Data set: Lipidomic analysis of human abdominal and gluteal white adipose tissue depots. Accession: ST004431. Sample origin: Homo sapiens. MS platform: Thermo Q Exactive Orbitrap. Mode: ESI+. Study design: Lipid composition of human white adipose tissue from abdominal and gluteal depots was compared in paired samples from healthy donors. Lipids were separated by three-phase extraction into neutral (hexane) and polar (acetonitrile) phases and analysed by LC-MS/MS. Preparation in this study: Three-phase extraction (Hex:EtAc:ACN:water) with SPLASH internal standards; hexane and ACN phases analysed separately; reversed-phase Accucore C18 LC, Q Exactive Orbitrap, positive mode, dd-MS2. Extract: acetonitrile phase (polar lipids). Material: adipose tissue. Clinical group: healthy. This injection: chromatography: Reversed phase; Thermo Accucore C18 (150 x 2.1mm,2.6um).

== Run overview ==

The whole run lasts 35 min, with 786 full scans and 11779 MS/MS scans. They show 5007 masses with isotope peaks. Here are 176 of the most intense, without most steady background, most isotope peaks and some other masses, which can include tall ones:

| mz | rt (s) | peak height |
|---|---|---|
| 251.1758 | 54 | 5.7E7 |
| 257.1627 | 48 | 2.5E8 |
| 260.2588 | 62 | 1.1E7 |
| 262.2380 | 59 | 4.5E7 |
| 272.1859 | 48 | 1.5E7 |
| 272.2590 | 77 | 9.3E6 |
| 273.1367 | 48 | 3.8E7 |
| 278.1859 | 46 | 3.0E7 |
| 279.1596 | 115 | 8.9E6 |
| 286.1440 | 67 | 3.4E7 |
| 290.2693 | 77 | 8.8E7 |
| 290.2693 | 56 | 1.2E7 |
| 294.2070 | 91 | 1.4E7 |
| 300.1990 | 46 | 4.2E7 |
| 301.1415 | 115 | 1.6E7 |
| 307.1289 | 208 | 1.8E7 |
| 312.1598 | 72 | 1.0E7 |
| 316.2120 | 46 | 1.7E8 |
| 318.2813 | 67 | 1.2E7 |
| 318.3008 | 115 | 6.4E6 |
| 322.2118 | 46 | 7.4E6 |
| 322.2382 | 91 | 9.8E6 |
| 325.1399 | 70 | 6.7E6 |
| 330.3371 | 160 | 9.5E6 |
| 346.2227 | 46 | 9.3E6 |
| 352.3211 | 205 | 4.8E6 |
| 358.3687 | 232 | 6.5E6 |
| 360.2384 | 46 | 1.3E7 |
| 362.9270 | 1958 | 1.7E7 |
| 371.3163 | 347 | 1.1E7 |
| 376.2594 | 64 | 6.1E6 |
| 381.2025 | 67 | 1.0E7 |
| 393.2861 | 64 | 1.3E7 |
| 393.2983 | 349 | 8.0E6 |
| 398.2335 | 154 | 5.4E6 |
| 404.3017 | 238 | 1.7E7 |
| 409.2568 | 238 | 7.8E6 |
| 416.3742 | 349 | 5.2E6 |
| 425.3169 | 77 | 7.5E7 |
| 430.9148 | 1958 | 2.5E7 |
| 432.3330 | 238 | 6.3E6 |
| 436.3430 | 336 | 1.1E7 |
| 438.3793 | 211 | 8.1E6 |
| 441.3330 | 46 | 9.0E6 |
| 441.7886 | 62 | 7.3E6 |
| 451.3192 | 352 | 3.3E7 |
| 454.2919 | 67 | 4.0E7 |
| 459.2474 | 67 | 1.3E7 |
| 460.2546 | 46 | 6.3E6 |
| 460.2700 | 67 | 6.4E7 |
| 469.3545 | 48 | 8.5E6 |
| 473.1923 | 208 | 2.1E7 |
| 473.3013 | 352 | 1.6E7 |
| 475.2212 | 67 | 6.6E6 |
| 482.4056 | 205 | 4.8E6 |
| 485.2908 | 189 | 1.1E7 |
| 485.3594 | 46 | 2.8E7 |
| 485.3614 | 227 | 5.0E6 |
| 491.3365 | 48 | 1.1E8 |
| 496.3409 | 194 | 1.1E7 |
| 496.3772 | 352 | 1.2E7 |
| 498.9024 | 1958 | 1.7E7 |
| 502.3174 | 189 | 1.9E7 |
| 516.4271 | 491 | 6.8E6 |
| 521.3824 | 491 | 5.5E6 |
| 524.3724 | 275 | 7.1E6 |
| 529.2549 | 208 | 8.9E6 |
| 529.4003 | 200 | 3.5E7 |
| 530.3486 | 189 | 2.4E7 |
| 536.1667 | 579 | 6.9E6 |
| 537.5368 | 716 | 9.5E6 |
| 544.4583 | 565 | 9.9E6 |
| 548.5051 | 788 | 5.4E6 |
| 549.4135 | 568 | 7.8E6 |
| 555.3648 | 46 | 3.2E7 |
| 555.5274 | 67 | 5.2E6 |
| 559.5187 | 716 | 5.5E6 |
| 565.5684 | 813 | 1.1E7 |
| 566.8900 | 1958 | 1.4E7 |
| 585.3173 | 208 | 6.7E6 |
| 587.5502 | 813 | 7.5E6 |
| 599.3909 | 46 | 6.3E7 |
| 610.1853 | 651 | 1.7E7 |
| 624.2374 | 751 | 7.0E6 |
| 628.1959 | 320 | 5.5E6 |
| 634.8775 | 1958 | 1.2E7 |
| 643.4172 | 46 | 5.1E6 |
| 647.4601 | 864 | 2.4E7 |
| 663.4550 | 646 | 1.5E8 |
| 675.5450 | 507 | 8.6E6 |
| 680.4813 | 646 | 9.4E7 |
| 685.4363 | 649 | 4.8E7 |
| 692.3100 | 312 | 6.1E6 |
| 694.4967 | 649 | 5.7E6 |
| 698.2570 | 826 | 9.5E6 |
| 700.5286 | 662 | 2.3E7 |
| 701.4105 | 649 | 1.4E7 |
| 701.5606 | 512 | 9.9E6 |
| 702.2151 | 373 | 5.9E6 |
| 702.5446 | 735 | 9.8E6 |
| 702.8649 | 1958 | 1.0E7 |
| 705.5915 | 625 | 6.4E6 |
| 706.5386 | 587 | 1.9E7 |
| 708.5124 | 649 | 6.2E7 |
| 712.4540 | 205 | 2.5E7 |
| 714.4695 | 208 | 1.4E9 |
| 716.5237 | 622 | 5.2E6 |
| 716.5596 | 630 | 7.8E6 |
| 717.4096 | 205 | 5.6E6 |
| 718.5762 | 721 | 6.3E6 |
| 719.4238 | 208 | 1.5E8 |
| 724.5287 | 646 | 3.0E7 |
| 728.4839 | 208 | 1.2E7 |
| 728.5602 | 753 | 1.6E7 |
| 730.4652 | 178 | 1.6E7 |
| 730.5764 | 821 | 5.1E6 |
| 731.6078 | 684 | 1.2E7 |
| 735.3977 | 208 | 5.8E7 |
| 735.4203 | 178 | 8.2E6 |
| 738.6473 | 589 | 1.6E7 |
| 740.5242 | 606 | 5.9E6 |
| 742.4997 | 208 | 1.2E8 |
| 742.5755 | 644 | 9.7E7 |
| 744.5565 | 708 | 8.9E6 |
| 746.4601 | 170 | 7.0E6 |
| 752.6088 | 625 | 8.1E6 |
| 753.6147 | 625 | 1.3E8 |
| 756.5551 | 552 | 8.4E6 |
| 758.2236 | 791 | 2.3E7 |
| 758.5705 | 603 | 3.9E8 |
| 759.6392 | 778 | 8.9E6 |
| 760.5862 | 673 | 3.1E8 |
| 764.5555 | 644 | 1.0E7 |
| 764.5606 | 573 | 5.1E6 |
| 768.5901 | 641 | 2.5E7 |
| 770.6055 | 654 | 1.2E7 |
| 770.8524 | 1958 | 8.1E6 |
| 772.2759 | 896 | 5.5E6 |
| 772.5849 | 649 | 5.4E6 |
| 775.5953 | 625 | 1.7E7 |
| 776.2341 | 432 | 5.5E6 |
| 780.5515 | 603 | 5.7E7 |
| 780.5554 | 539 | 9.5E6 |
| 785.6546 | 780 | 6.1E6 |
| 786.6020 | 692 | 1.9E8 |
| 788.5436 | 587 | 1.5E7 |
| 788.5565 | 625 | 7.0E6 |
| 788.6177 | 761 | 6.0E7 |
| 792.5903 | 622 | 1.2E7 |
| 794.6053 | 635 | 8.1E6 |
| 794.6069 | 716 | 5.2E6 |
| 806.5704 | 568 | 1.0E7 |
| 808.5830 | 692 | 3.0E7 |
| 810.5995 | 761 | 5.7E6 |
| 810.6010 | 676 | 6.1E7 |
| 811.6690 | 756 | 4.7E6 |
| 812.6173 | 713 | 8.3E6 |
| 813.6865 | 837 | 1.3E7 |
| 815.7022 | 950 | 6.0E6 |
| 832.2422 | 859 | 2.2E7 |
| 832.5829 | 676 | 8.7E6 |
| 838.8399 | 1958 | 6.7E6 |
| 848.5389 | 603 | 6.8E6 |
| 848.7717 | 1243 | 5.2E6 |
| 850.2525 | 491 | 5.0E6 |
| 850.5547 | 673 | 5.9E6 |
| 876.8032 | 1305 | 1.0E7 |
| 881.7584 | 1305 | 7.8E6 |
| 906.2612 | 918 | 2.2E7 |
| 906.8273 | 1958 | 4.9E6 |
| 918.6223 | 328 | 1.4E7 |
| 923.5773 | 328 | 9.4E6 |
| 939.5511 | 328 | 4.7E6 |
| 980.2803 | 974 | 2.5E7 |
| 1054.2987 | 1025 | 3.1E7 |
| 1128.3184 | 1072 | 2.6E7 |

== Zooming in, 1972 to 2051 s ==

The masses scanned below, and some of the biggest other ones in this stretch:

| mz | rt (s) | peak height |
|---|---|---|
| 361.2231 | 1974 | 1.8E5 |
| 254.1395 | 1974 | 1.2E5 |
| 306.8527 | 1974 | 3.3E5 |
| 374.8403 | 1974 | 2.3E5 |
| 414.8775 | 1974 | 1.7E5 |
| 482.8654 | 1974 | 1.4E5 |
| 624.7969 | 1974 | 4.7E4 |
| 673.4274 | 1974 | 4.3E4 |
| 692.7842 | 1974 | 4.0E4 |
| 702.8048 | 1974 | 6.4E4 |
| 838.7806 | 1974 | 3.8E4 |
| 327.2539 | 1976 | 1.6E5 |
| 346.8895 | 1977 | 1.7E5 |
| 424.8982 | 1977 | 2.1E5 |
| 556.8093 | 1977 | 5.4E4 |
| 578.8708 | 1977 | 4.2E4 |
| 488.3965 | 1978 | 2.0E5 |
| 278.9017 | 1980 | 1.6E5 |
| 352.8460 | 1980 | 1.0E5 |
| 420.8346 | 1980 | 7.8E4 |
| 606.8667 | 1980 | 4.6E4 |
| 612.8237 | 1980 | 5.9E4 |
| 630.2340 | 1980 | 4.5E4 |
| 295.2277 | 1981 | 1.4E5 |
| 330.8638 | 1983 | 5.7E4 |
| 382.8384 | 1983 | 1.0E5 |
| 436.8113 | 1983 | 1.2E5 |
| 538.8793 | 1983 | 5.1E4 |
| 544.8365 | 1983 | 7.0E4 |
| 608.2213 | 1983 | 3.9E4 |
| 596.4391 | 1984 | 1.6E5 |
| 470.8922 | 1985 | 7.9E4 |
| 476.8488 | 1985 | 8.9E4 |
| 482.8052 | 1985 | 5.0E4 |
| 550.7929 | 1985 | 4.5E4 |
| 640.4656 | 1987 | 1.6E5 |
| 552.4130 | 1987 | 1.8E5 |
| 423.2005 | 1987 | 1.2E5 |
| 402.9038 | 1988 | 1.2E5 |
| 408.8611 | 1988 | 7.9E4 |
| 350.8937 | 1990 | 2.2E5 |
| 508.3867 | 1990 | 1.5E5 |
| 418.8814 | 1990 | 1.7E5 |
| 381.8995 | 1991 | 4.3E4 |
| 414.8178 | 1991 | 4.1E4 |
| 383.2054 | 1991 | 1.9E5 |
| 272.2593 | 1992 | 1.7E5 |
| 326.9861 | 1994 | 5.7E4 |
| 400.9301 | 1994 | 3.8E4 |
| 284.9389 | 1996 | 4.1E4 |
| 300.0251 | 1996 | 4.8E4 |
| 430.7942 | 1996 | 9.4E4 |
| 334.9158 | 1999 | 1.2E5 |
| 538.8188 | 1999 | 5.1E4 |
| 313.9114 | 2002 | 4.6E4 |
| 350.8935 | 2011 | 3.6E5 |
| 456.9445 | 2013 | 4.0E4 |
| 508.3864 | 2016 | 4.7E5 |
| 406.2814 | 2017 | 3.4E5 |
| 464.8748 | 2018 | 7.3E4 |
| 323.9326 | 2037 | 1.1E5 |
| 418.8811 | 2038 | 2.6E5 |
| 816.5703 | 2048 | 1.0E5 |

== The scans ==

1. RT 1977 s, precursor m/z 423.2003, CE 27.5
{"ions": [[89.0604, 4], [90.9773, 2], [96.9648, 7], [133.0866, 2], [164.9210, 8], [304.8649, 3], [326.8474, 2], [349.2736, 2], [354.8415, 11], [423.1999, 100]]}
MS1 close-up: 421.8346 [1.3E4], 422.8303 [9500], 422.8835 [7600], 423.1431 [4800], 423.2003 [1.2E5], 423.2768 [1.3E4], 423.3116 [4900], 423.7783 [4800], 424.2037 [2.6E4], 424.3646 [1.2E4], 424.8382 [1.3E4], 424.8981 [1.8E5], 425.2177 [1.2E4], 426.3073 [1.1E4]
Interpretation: Ion formula C20H32NaO8+; adduct and structure open. Another ion of the same compound would help confirm this.

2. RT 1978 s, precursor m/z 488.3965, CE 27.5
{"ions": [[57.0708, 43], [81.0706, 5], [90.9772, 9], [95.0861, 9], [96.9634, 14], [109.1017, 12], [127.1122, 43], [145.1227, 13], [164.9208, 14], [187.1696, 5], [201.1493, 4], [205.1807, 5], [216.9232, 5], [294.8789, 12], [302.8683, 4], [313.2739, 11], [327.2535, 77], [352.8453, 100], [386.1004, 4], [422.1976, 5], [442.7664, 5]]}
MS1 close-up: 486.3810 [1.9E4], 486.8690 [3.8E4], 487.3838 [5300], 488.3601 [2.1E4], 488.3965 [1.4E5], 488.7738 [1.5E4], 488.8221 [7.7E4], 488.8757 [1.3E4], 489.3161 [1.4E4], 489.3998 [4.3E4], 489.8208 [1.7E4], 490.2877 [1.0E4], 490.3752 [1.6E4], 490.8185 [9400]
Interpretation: Ion formula C27H54NO6+; adduct and structure open. Confidence 1.00. Class: Glycerolipids.
Annotated peaks:
57.0708 C4H9+
81.0706 C6H9+
95.0861 C7H11+
109.1017 C8H13+
127.1122 C8H15O+
145.1227 C8H17O2+
187.1696 C11H23O2+
201.1493 C11H21O3+
205.1807 C11H25O3+
313.2739 C19H37O3+
327.2535 C19H35O4+

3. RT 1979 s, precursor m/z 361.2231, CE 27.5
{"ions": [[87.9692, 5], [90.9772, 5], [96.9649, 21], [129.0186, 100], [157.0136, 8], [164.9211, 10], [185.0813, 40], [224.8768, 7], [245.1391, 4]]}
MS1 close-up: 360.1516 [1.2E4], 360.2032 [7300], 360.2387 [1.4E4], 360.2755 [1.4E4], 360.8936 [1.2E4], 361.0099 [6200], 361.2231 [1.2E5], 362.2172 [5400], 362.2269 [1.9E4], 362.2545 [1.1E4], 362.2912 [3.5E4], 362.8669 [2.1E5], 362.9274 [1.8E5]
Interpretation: Likely Tributyl citrate, CCCCOC(=O)CC(O)(CC(=O)OCCCC)C(=O)OCCCC (C18H32O7, [M+H]+). Confidence 0.81. Class: Carboxylic acids and derivatives.
Annotated peaks:
129.0186 C5H5O4+
157.0136 C6H5O5+
185.0813 C9H13O4+
245.1391 C12H21O5+ (piece *C(O)(CC(=O)OCCCC)C(=O)OCCCC)
Structure candidates for C18H32O7 [M+H]+, most likely first:
Tributyl citrate, CCCCOC(=O)CC(O)(CC(=O)OCCCC)C(=O)OCCCC (0.81)
tris(2-methylpropyl) 2-hydroxypropane-1,2,3-tricarboxylate, CC(C)COC(=O)CC(O)(CC(=O)OCC(C)C)C(=O)OCC(C)C (0.05)
none of these (0.14)

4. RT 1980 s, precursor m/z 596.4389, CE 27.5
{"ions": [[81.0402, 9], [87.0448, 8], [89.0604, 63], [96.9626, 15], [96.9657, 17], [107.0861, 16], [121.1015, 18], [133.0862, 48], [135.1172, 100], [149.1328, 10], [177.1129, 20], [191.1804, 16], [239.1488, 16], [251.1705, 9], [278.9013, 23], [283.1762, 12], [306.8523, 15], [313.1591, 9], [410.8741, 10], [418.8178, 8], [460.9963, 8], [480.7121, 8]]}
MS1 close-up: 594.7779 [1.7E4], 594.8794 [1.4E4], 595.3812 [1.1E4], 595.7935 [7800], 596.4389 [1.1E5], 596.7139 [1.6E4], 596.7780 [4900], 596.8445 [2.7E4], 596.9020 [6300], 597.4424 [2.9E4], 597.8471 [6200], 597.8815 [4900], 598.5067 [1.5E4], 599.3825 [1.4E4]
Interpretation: Tentative composition C30H62NO10+. This spectrum alone may not be enough to confirm it. Confidence 0.58.
Annotated peaks:
87.0448 C4H7O2+
89.0604 C4H9O2+
107.0861 C8H11+
121.1015 C9H13+
133.0862 C6H13O3+
135.1172 C10H15+
149.1328 C11H17+
177.1129 C8H17O4+
191.1804 C14H23+
239.1488 C10H23O6+
283.1762 C12H27O7+

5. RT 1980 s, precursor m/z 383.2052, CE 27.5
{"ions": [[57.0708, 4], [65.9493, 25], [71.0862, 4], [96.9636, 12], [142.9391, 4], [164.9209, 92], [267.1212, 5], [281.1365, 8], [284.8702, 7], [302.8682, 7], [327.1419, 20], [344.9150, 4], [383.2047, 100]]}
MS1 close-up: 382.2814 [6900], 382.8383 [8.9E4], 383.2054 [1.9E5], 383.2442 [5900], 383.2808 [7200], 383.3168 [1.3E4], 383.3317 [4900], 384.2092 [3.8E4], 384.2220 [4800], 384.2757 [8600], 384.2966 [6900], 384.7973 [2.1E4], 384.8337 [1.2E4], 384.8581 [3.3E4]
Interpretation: Ion formula C18H32NaO7+; adduct and structure open. Much of the strong signal is not assigned to this ion.

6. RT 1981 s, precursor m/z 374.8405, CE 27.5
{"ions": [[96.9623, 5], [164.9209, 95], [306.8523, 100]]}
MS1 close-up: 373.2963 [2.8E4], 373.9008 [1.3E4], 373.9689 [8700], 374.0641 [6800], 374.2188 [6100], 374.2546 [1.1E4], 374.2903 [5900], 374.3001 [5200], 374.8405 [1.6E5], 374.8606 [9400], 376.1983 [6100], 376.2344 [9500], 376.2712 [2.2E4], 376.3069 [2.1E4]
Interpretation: Reads as inorganic or metal-containing ion. Confidence 0.80.

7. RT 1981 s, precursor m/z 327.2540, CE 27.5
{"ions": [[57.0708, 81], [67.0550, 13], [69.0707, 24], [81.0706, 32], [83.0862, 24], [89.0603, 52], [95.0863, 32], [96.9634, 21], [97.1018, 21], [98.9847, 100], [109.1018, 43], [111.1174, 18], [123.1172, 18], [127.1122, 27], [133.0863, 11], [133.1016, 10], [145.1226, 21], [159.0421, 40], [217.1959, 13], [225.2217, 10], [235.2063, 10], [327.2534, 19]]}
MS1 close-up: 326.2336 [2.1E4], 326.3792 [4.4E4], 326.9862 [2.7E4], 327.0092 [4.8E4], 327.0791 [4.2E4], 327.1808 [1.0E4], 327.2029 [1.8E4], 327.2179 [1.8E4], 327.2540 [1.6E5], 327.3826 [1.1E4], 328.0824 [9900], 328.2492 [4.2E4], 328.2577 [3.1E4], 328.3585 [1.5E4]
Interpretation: Tentative composition C19H35O4+. May be an in-source fragment. Confidence 0.78. The spectrum may be mixed.
Annotated peaks:
57.0708 C4H9+
67.0550 C5H7+
69.0707 C5H9+
81.0706 C6H9+
83.0862 C6H11+
95.0863 C7H11+
97.1018 C7H13+
109.1018 C8H13+
111.1174 C8H15+
123.1172 C9H15+
127.1122 C8H15O+
133.1016 C10H13+
145.1226 C8H17O2+
217.1959 C16H25+
225.2217 C15H29O+
235.2063 C16H27O+
327.2534 precursor

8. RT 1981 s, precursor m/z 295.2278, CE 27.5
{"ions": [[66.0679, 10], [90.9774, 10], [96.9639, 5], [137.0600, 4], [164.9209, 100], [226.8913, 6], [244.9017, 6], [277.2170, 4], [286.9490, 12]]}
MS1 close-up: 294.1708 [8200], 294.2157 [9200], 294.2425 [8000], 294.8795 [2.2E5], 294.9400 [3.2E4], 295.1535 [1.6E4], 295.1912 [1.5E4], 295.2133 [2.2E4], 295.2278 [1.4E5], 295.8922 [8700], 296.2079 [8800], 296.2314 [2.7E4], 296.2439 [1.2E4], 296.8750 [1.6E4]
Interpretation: Tentative composition C18H31O3+. Much of the strong signal is not assigned to this ion. The spectrum may be mixed.

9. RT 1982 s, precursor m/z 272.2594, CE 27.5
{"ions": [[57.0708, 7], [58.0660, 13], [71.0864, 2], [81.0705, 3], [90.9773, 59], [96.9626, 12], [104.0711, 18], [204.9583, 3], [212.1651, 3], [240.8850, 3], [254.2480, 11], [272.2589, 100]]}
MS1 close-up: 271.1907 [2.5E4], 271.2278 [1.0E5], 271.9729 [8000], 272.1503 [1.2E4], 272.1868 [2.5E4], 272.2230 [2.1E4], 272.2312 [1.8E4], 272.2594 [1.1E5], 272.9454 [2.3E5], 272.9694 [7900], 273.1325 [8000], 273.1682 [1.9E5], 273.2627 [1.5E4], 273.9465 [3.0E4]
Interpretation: C16H34NO2+; most likely C16H33NO2 as [M+H]+. No structure assigned.

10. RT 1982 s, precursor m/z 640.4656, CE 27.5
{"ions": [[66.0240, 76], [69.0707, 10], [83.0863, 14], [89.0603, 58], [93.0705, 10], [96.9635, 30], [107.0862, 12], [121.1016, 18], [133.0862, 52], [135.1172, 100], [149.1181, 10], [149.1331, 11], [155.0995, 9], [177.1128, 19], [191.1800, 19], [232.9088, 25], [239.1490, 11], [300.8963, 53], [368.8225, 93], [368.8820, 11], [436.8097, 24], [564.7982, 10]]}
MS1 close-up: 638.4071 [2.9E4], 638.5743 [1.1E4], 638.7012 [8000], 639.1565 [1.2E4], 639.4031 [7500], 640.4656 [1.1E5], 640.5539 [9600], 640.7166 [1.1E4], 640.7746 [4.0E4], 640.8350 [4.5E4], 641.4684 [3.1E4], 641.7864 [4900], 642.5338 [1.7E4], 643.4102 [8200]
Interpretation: Tentative composition C32H66NO11+. This spectrum alone may not be enough to confirm it. Much of the strong signal is not assigned to this ion. The spectrum may be mixed.

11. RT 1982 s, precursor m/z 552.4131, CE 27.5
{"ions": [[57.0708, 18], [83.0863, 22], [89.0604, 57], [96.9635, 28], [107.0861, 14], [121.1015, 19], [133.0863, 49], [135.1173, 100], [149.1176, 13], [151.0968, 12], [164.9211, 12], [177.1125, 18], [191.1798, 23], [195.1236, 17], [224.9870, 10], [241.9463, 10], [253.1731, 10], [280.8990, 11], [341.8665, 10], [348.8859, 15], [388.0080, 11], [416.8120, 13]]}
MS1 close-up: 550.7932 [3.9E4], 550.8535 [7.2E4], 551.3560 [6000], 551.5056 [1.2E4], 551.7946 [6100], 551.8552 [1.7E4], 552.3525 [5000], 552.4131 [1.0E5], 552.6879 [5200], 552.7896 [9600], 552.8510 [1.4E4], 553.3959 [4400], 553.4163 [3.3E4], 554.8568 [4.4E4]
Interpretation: Small ions: 151.0968 C6H15O4+, 149.1176 C7H17O3+, 135.1173 C10H15+, 133.0863 C6H13O3+, 121.1015 C9H13+, 107.0861 C8H11+, 89.0604 C4H9O2+, 83.0863 C6H11+. Possible markers: 133.0863 (polyethylene glycol unit), 89.0604 (polyethylene glycol unit).

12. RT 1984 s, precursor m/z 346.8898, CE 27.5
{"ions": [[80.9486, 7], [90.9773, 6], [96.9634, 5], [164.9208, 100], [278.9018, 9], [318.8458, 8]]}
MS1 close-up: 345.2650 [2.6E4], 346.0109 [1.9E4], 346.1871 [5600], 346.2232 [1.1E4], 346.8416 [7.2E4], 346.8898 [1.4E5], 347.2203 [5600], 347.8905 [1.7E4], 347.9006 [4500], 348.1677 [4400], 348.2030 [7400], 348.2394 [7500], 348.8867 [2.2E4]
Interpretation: Reads as inorganic or metal-containing ion. Confidence 0.80.

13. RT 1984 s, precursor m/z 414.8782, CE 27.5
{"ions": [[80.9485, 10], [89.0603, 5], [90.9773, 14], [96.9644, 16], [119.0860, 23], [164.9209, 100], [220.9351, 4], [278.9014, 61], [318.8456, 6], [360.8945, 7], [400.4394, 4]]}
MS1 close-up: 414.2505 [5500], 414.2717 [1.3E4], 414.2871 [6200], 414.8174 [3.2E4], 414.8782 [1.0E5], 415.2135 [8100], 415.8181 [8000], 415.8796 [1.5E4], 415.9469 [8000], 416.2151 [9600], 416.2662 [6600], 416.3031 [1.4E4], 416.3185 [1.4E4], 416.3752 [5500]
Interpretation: Reads as inorganic or metal-containing ion. Confidence 0.80.

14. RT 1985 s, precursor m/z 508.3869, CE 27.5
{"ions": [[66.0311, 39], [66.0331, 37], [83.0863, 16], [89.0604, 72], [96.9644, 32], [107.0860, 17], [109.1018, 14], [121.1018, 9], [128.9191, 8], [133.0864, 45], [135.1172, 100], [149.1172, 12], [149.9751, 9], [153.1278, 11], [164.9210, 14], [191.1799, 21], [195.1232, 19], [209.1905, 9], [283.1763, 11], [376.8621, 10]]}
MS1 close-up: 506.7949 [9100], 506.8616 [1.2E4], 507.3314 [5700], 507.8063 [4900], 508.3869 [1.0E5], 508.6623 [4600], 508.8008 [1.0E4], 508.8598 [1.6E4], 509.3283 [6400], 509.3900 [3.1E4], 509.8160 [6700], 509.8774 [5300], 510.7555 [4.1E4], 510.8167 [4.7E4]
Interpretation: Tentative composition C26H54NO8+. This scan alone may not settle the call. Confidence 0.75.
Annotated peaks:
83.0863 C6H11+
89.0604 C4H9O2+
107.0860 C8H11+
109.1018 C8H13+
121.1018 C9H13+
133.0864 C6H13O3+
135.1172 C10H15+
149.1172 C7H17O3+
153.1278 C10H17O+
191.1799 C14H23+
195.1232 C8H19O5+
209.1905 C14H25O+
283.1763 C12H27O7+

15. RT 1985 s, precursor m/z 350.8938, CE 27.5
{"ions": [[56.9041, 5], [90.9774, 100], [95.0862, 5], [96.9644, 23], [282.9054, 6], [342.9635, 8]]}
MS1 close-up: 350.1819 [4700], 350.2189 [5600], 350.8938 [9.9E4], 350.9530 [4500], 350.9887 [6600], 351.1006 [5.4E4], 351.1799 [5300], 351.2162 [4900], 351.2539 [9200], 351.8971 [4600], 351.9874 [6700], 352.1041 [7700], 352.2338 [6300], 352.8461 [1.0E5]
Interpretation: Reads as inorganic or metal-containing ion. Confidence 0.80.

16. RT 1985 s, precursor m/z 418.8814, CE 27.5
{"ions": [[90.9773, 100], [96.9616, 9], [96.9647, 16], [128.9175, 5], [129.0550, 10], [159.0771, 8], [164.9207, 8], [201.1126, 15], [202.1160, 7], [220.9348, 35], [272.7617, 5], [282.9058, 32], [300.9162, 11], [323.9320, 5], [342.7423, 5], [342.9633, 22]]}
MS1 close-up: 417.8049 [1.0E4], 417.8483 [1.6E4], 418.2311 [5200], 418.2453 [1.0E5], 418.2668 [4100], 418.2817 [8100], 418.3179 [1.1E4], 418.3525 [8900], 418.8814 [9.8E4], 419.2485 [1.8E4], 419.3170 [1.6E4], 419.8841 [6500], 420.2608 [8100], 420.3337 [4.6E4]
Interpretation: Reads as inorganic or metal-containing ion. Confidence 0.80.

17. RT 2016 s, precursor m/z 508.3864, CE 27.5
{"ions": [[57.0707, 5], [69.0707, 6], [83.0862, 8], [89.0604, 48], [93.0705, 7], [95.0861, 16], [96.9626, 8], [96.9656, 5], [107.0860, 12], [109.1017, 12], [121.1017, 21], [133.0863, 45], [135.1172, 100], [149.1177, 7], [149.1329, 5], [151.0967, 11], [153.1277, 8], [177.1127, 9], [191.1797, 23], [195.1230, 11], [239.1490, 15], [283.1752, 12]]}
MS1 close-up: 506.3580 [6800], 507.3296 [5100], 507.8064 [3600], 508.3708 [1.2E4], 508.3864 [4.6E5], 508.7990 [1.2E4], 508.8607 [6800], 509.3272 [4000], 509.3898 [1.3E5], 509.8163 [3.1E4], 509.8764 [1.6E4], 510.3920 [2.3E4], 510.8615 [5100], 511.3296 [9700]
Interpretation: C26H54NO8+; most likely C26H50O8 as [M+NH4]+. No structure assigned. Confidence 0.78.
Annotated peaks:
57.0707 C4H9+
69.0707 C5H9+
83.0862 C6H11+
89.0604 C4H9O2+
93.0705 C7H9+
95.0861 C7H11+
107.0860 C8H11+
109.1017 C8H13+
121.1017 C9H13+
133.0863 C6H13O3+
135.1172 C10H15+
149.1177 C7H17O3+
149.1329 C11H17+
151.0967 C6H15O4+
153.1277 C10H17O+
177.1127 C8H17O4+
191.1797 C14H23+
195.1230 C8H19O5+
239.1490 C10H23O6+
283.1752 C12H27O7+

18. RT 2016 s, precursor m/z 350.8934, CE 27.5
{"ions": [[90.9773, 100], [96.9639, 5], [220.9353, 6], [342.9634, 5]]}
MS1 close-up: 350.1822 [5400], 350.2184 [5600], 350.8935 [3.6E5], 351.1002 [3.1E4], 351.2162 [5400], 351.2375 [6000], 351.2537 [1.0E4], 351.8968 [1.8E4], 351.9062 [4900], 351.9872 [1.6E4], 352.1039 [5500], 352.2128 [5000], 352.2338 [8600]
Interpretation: Reads as inorganic or metal-containing ion. Confidence 0.80.

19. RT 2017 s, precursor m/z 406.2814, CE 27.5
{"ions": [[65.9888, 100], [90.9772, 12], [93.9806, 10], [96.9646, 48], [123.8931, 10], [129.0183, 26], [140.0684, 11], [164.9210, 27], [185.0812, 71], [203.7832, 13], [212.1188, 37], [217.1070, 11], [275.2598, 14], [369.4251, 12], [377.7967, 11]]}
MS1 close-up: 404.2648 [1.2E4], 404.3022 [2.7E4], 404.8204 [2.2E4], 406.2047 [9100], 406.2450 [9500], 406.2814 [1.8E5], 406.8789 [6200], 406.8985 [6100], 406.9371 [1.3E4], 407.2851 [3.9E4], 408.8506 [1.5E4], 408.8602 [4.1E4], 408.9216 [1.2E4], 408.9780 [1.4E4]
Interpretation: Ion formula C20H40NO7+; adduct and structure open. This scan alone may not settle the call. Much of the strong signal is not assigned to this ion.

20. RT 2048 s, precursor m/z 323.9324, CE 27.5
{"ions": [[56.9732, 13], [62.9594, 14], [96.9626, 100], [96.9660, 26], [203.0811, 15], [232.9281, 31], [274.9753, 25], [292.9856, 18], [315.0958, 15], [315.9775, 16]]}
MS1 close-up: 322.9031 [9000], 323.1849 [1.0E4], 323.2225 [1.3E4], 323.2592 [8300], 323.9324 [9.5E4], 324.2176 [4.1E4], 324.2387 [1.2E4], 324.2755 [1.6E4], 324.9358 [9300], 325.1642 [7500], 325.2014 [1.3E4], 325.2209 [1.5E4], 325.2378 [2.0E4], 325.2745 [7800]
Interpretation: Reads as inorganic or metal-containing ion. Confidence 0.80.

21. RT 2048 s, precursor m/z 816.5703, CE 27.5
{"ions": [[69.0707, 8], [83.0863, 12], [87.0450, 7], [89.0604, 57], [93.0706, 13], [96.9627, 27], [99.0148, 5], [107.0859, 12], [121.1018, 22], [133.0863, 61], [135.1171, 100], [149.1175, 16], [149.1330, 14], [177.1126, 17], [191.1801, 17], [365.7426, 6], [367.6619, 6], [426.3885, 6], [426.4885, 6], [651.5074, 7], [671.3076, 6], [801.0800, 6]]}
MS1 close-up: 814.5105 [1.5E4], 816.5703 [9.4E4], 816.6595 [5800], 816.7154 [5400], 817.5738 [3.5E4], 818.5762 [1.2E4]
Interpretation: Tentative composition C40H82NO15+. This spectrum alone may not be enough to confirm it. Confidence 0.83.
Annotated peaks:
69.0707 C5H9+
83.0863 C6H11+
87.0450 C4H7O2+
89.0604 C4H9O2+
93.0706 C7H9+
107.0859 C8H11+
121.1018 C9H13+
133.0863 C6H13O3+
135.1171 C10H15+
149.1175 C7H17O3+
149.1330 C11H17+
177.1126 C8H17O4+
191.1801 C14H23+
651.5074 C35H71O10+
Structure candidates for C40H78O15 [M+NH4]+, most likely first:
CCCCCCCC(=O)OCCOCCOCCOCCOCCOCCOCCOCCOCCOCCOCCOCCOC(=O)CCCCCCC (0.31)
CCCCCCCCCC(=O)OCCOCCOCCOCCOCCOCCOCCOCCOCCOCCOCCOCCOC(=O)CCCCC (0.08)
CCCCC(CC)C(=O)OCCOCCOCCOCCOCCOCCOCCOCCOCCOCCOCCOCCOC(=O)C(CC)CCCC (0.08)
CCCCCCCC(=O)OCCOCCOCCOCCOCCOCCOCCOCCOCCOCCOCCOCCOC(=O)C(CC)CCCC (0.06)
none of these (0.47)

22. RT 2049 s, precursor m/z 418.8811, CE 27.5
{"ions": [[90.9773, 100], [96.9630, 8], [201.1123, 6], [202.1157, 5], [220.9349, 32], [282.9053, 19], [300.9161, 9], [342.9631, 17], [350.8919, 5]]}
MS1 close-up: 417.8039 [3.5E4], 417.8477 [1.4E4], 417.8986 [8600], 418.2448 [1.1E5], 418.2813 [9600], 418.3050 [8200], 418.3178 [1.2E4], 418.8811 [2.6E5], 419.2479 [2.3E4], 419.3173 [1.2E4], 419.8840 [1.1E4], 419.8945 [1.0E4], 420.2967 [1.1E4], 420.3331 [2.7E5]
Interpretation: Reads as inorganic or metal-containing ion. Confidence 0.80.

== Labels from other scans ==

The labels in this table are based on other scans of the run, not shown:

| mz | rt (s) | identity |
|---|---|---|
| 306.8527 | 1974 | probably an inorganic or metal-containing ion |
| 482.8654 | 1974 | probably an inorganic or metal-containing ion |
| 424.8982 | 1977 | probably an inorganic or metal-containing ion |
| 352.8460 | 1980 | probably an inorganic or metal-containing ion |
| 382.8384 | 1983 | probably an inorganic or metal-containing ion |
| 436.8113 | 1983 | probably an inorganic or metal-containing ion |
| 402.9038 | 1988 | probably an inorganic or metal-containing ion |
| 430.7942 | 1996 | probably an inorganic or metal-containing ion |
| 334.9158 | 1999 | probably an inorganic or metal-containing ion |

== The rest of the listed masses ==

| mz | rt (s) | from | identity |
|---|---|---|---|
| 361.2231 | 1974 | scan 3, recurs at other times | likely Tributyl citrate, C18H32O7 [M+H]+, usually a lab contaminant (perhaps background, or a peak's tail) |
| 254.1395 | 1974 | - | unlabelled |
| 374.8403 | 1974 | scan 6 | probably an inorganic or metal-containing ion |
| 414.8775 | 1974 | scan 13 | probably an inorganic or metal-containing ion |
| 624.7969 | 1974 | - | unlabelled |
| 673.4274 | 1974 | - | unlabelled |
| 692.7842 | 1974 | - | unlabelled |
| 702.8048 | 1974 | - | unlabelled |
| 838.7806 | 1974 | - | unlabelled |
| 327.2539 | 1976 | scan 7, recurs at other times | tentatively C19H35O4+ (the spectrum may be mixed) (perhaps background, or a peak's tail) |
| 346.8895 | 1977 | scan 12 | probably an inorganic or metal-containing ion |
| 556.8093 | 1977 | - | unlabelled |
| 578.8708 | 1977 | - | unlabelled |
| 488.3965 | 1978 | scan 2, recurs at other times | C27H54NO6+ (perhaps background, or a peak's tail) |
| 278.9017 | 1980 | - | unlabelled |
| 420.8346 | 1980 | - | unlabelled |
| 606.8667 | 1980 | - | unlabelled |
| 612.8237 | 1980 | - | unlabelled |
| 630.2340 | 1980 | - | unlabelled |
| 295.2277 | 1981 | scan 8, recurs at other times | tentatively C18H31O3+ (the spectrum may be mixed) (perhaps background, or a peak's tail) |
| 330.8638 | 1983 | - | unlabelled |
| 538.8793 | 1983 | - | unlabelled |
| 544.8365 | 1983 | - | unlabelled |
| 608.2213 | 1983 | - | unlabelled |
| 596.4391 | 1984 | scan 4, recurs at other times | tentatively C30H62NO10+ (perhaps background, or a peak's tail) |
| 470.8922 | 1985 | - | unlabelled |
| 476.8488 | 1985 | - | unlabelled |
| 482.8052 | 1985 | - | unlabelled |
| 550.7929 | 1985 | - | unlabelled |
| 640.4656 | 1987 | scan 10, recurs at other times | tentatively C32H66NO11+ (the spectrum may be mixed) (perhaps background, or a peak's tail) |
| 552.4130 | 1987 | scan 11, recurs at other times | unlabelled (perhaps background, or a peak's tail) |
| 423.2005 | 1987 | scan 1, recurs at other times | probably C20H32NaO8+ (perhaps background, or a peak's tail) |
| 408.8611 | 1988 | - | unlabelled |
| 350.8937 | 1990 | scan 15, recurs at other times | probably an inorganic or metal-containing ion (perhaps background, or a peak's tail) |
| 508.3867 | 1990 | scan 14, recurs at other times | tentatively C26H54NO8+ (perhaps background, or a peak's tail) |
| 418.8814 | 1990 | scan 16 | probably an inorganic or metal-containing ion |
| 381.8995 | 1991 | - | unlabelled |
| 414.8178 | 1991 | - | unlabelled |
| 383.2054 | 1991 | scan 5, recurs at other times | probably C18H32NaO7+ (the spectrum may be mixed) (perhaps background, or a peak's tail) |
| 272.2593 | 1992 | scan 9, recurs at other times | probably C16H33NO2 [M+H]+ (perhaps background, or a peak's tail) |
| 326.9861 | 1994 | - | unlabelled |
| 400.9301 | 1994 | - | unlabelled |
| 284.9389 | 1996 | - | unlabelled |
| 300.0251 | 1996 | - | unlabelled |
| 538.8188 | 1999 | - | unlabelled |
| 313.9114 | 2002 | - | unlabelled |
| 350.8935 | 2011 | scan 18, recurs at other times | probably an inorganic or metal-containing ion (perhaps background, or a peak's tail) |
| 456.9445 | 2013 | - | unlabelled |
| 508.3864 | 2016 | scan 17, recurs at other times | probably C26H50O8 [M+NH4]+ (perhaps background, or a peak's tail) |
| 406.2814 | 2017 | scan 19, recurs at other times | probably C20H40NO7+ (the spectrum may be mixed) (perhaps background, or a peak's tail) |
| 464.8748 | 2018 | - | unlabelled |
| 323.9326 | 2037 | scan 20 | probably an inorganic or metal-containing ion |
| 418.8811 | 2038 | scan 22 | probably an inorganic or metal-containing ion |
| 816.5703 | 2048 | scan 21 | tentatively C40H82NO15+ |